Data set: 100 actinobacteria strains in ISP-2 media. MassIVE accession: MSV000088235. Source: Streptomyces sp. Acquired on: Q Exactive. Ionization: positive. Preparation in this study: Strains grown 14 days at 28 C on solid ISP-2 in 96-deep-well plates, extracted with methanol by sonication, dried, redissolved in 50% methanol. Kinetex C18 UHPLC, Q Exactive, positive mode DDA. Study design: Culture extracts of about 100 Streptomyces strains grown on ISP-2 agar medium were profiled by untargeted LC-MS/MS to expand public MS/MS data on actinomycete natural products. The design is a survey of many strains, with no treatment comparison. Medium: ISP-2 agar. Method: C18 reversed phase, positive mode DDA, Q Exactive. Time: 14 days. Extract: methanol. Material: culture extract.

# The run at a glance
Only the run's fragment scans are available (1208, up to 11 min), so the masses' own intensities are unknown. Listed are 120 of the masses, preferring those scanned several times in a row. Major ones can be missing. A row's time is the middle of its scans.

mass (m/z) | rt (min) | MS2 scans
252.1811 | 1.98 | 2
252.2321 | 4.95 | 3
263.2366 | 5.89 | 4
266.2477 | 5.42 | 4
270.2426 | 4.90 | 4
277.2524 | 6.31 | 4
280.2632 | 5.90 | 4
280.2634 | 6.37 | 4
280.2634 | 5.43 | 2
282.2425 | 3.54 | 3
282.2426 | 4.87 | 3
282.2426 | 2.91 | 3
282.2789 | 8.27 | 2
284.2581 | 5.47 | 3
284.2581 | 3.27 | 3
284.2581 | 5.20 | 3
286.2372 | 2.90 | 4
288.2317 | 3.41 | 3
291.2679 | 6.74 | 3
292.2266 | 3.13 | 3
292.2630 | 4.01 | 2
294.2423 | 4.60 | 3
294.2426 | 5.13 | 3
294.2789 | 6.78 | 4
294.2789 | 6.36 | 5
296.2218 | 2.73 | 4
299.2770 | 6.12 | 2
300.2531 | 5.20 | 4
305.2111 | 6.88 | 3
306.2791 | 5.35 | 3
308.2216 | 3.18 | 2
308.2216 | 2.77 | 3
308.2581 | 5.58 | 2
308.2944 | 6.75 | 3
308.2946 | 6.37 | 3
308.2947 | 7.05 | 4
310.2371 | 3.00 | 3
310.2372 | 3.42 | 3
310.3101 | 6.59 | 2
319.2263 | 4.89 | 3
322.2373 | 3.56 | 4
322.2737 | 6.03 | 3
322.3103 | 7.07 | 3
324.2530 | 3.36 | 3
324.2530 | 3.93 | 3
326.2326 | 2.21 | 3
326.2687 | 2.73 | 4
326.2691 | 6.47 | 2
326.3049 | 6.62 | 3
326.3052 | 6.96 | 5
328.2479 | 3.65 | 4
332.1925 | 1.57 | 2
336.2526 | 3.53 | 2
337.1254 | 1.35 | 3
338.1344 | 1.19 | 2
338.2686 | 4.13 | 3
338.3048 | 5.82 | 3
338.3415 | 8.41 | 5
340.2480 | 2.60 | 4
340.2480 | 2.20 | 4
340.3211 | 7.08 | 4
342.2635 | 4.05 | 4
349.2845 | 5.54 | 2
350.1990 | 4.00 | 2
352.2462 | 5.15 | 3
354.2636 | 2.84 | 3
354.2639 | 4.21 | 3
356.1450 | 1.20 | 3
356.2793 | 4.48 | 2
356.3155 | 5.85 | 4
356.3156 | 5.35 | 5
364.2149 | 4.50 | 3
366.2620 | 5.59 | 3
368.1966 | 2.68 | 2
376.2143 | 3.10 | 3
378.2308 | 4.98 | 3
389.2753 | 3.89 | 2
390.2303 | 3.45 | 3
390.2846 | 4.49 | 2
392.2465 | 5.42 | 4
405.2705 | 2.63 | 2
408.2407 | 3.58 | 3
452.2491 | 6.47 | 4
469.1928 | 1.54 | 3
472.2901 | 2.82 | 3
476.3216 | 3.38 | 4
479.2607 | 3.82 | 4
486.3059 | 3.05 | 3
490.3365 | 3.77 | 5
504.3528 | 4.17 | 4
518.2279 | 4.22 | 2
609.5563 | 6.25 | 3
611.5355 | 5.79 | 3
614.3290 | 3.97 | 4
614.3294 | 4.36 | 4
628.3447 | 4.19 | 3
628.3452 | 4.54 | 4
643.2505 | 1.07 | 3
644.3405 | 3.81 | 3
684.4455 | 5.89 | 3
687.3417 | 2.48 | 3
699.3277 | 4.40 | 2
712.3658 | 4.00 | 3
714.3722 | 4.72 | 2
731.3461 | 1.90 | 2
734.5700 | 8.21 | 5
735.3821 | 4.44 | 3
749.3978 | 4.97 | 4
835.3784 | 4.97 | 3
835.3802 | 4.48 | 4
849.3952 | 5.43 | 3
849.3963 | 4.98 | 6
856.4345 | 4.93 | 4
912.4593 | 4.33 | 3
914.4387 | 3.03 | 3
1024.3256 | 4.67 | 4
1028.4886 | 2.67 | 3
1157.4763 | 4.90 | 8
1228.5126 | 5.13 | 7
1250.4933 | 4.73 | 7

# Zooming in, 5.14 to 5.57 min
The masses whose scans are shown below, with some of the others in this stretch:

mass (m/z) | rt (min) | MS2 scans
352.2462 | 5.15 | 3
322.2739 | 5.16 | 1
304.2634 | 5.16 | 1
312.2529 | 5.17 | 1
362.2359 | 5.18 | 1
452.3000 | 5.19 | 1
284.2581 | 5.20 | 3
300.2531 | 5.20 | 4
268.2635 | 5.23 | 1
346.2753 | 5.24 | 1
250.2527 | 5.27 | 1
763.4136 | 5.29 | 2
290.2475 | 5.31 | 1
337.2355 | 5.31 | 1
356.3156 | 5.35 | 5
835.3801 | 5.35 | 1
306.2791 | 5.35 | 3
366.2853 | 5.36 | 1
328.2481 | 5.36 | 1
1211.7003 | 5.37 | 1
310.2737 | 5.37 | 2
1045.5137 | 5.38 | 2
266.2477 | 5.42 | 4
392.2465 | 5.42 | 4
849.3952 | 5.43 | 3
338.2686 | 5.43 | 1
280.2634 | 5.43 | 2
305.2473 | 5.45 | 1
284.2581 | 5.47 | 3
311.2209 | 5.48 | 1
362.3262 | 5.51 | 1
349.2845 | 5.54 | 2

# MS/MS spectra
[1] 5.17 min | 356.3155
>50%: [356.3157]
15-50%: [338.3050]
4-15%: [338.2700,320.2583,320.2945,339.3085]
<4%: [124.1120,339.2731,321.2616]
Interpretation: C21H42NO3+; most likely C21H41NO3 as [M+H]+. No structure assigned.
Peaks: 356.3157 precursor; 338.3050 C21H40NO2+ (H2O lost); 320.2945 C21H38NO+ (2 H2O lost); 124.1120 C8H14N+

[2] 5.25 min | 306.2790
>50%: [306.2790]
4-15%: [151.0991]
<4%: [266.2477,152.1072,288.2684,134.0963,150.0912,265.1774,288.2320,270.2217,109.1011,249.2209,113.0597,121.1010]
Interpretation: The ion is C20H36NO+.
Peaks: 306.2790 precursor; 288.2684 C20H34N+ (H2O lost); 266.2477 C17H32NO+ (C3H4 lost); 249.2209 C17H29O+ (C3H7N lost); 152.1072 C9H14NO+ (C11H22 lost); 151.0991 C9H13NO+•; 150.0912 C9H12NO+ (C11H24 lost); 134.0963 C9H12N+ (C11H24O lost); 121.1010 C9H13+ (C11H23NO lost); 109.1011 C8H13+ (C12H23NO lost)

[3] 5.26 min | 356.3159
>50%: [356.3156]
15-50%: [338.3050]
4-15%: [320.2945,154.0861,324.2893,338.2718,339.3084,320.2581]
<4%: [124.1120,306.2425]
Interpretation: C21H42NO3+; most likely C21H41NO3 as [M+H]+. No structure assigned.
Peaks: 356.3156 precursor; 338.3050 C21H40NO2+ (H2O lost); 324.2893 C20H38NO2+ (CH4O lost); 320.2945 C21H38NO+ (2 H2O lost); 154.0861 C8H12NO2+; 124.1120 C8H14N+

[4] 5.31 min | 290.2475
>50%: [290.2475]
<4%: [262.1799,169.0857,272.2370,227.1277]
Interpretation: C19H32NO+; most likely C19H31NO as [M+H]+. No structure assigned.

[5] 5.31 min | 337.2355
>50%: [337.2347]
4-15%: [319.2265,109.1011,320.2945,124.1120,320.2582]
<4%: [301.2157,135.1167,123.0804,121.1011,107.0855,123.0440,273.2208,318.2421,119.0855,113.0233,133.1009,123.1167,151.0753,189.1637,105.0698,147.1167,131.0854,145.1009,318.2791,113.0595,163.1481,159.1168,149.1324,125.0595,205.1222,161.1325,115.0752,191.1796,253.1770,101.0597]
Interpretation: Best ion formula, uncertain: C18H34NaO4+. Another ion of the same compound would help confirm this.
Peaks: 337.2347 precursor; 253.1770 C13H26NaO3+ (C5H8O lost); 191.1796 C14H23+; 163.1481 C12H19+; 161.1325 C12H17+; 159.1168 C12H15+; 151.0753 C9H11O2+; 149.1324 C11H17+; 147.1167 C11H15+; 145.1009 C11H13+; 135.1167 C10H15+; 133.1009 C10H13+; 131.0854 C10H11+; 125.0595 C7H9O2+; 123.1167 C9H15+; 123.0804 C8H11O+; 123.0440 C7H7O2+; 121.1011 C9H13+; 119.0855 C9H11+; 115.0752 C6H11O2+; 113.0595 C6H9O2+; 113.0233 C5H5O3+; 109.1011 C8H13+; 107.0855 C8H11+; 105.0698 C8H9+; 101.0597 C5H9O2+

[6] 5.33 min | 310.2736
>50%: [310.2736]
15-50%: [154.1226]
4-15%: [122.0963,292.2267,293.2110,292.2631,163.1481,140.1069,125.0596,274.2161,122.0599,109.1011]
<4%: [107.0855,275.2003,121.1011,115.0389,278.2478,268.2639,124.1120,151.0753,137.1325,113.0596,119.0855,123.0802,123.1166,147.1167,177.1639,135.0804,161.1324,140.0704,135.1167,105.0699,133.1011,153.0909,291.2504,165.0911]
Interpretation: The ion is C19H36NO2+.
Peaks: 310.2736 precursor; 292.2631 C19H34NO+ (H2O lost); 278.2478 C18H32NO+ (CH4O lost); 268.2639 C17H34NO+ (C2H2O lost); 177.1639 C13H21+ (C6H15NO2 lost); 165.0911 C10H13O2+; 163.1481 C12H19+ (C7H17NO2 lost); 161.1324 C12H17+; 154.1226 C9H16NO+ (C10H20O lost); 153.0909 C9H13O2+ (C10H23N lost); 151.0753 C9H11O2+; 147.1167 C11H15+; 140.1069 C8H14NO+ (C11H22O lost); 140.0704 C7H10NO2+ (C12H26 lost); 137.1325 C10H17+ (C9H19NO2 lost); 135.1167 C10H15+ (C9H21NO2 lost); 135.0804 C9H11O+; 133.1011 C10H13+; 125.0596 C7H9O2+ (C12H27N lost); 124.1120 C8H14N+ (C11H22O2 lost); 123.1166 C9H15+ (C10H21NO2 lost); 123.0802 C8H11O+ (C11H25NO lost); 122.0963 C8H12N+ (C11H24O2 lost); 122.0599 C7H8NO+; 121.1011 C9H13+ (C10H23NO2 lost); 119.0855 C9H11+; 113.0596 C6H9O2+ (C13H27N lost); 109.1011 C8H13+; 107.0855 C8H11+; 105.0699 C8H9+

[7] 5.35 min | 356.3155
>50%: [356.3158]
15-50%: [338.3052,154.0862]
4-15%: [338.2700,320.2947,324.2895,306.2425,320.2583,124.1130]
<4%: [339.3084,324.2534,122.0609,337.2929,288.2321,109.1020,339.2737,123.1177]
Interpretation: C21H42NO3+; most likely C21H41NO3 as [M+H]+. No structure assigned.
Peaks: 356.3158 precursor; 338.3052 C21H40NO2+ (H2O lost); 324.2895 C20H38NO2+ (CH4O lost); 320.2947 C21H38NO+ (2 H2O lost); 154.0862 C8H12NO2+; 124.1130 C8H14N+; 123.1177 C9H15+; 122.0609 C7H8NO+; 109.1020 C8H13+

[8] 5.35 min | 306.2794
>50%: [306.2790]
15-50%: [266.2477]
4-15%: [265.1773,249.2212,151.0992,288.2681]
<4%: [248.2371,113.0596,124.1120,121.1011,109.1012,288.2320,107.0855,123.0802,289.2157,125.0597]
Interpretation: The ion is C20H36NO+.
Peaks: 306.2790 precursor; 288.2681 C20H34N+ (H2O lost); 266.2477 C17H32NO+ (C3H4 lost); 249.2212 C17H29O+ (C3H7N lost); 248.2371 C17H30N+ (C3H6O lost); 151.0992 C9H13NO+•; 124.1120 C8H14N+ (C12H22O lost); 123.0802 C8H11O+ (C12H25N lost); 121.1011 C9H13+ (C11H23NO lost); 109.1012 C8H13+ (C12H23NO lost); 107.0855 C8H11+ (C12H25NO lost)

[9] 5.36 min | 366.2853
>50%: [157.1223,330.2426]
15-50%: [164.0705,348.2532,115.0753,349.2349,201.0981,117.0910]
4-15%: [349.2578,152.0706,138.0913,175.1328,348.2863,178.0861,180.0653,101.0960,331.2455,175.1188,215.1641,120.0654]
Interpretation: Best ion formula, uncertain: C18H40NO6+.

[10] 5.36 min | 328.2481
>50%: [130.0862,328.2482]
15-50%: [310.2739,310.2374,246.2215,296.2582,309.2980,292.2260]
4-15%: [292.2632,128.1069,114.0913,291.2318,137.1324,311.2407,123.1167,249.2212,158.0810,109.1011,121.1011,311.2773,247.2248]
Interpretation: The ion is C18H34NO4+.
Peaks: 328.2482 precursor; 310.2374 C18H32NO3+ (H2O lost); 292.2260 C18H30NO2+ (2 H2O lost); 249.2212 C17H29O+ (CH5NO3 lost); 246.2215 C17H28N+; 158.0810 C7H12NO3+ (C11H22O lost); 137.1324 C10H17+ (C8H17NO4 lost); 130.0862 C6H12NO2+ (C12H22O2 lost); 128.1069 C7H14NO+; 123.1167 C9H15+; 121.1011 C9H13+; 114.0913 C6H12NO+; 109.1011 C8H13+

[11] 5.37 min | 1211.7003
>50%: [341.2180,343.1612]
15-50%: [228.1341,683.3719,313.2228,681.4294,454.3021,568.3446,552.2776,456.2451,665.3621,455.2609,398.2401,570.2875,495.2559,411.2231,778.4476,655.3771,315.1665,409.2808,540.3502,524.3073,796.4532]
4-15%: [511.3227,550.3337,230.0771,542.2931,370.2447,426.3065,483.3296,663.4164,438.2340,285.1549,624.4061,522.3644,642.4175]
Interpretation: Best ion formula, uncertain: C62H103N2O21+. Another ion of the same compound would help confirm this.
Peaks: 796.4532 C34H70NO19+; 495.2559 C21H39N2O11+; 456.2451 C19H38NO11+; 455.2609 C19H39N2O10+; 454.3021 C21H44NO9+; 438.2340 C19H36NO10+; 426.3065 C20H44NO8+; 411.2231 C18H35O10+; 409.2808 C20H41O8+; 398.2401 C17H36NO9+; 370.2447 C16H36NO8+; 343.1612 C13H27O10+; 341.2180 C15H33O8+; 315.1665 C12H27O9+; 285.1549 C11H25O8+

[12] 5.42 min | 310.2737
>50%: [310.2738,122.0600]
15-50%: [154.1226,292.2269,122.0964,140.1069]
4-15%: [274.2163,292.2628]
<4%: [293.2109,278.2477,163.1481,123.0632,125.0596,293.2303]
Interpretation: The ion is C19H36NO2+.
Peaks: 310.2738 precursor; 292.2628 C19H34NO+ (H2O lost); 278.2477 C18H32NO+ (CH4O lost); 163.1481 C12H19+ (C7H17NO2 lost); 154.1226 C9H16NO+ (C10H20O lost); 140.1069 C8H14NO+ (C11H22O lost); 125.0596 C7H9O2+ (C12H27N lost); 122.0964 C8H12N+ (C11H24O2 lost); 122.0600 C7H8NO+

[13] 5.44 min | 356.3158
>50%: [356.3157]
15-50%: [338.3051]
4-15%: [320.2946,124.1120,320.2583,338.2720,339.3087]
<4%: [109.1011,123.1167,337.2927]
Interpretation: C21H42NO3+; most likely C21H41NO3 as [M+H]+. No structure assigned.
Peaks: 356.3157 precursor; 338.3051 C21H40NO2+ (H2O lost); 320.2946 C21H38NO+ (2 H2O lost); 124.1120 C8H14N+; 123.1167 C9H15+; 109.1011 C8H13+

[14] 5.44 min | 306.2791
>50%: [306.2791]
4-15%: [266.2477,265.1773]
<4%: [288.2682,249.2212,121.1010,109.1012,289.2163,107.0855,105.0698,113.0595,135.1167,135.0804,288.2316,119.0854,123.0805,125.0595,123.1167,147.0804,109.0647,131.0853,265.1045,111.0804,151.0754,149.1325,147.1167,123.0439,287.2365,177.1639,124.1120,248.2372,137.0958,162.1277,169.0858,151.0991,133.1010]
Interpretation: The ion is C20H36NO+.
Peaks: 306.2791 precursor; 288.2682 C20H34N+ (H2O lost); 266.2477 C17H32NO+ (C3H4 lost); 249.2212 C17H29O+ (C3H7N lost); 248.2372 C17H30N+ (C3H6O lost); 177.1639 C13H21+ (C7H15NO lost); 162.1277 C11H16N+ (C9H20O lost); 149.1325 C11H17+ (C9H19NO lost); 147.1167 C11H15+ (C9H21NO lost); 147.0804 C10H11O+; 137.0958 C9H13O+ (C11H23N lost); 135.1167 C10H15+ (C10H21NO lost); 135.0804 C9H11O+ (C11H25N lost); 133.1010 C10H13+ (C10H23NO lost); 131.0853 C10H11+; 124.1120 C8H14N+ (C12H22O lost); 123.1167 C9H15+ (C11H21NO lost); 123.0805 C8H11O+ (C12H25N lost); 121.1010 C9H13+ (C11H23NO lost); 119.0854 C9H11+ (C11H25NO lost); 111.0804 C7H11O+ (C13H25N lost); 109.1012 C8H13+ (C12H23NO lost); 109.0647 C7H9O+ (C13H27N lost); 107.0855 C8H11+ (C12H25NO lost); 105.0698 C8H9+

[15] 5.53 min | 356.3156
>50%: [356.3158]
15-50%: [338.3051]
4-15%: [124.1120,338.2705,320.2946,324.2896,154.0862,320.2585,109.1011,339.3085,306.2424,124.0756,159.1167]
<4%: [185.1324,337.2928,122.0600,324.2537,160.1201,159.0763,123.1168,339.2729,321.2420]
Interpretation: C21H42NO3+; most likely C21H41NO3 as [M+H]+. No structure assigned.
Peaks: 356.3158 precursor; 338.3051 C21H40NO2+ (H2O lost); 324.2896 C20H38NO2+ (CH4O lost); 320.2946 C21H38NO+ (2 H2O lost); 185.1324 C14H17+; 159.1167 C12H15+; 154.0862 C8H12NO2+; 124.1120 C8H14N+; 124.0756 C7H10NO+; 123.1168 C9H15+; 122.0600 C7H8NO+; 109.1011 C8H13+

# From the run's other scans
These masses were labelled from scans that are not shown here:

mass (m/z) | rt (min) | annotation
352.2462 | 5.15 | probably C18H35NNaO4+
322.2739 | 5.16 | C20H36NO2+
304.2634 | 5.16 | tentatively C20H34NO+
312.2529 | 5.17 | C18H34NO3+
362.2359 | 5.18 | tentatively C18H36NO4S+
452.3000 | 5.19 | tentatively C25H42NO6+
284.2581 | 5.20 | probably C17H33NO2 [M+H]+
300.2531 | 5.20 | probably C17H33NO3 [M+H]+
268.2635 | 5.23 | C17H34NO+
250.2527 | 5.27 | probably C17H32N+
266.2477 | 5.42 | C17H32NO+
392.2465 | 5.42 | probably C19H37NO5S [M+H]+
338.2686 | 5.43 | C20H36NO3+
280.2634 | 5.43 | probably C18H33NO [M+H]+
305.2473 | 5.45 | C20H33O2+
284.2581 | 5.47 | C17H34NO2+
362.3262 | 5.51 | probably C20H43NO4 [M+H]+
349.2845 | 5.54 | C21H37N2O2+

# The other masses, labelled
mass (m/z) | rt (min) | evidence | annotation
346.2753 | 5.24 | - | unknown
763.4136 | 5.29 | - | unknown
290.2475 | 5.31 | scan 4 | probably C19H31NO [M+H]+
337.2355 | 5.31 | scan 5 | tentatively C18H34NaO4+
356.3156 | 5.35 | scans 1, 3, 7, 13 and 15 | probably C21H41NO3 [M+H]+
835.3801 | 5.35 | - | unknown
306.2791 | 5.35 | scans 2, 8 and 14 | C20H36NO+
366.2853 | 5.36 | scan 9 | tentatively C18H40NO6+
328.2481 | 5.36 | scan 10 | C18H34NO4+
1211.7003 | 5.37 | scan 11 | tentatively C62H103N2O21+
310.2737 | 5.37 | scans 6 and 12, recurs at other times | C19H36NO2+ (perhaps background, or a peak's tail)
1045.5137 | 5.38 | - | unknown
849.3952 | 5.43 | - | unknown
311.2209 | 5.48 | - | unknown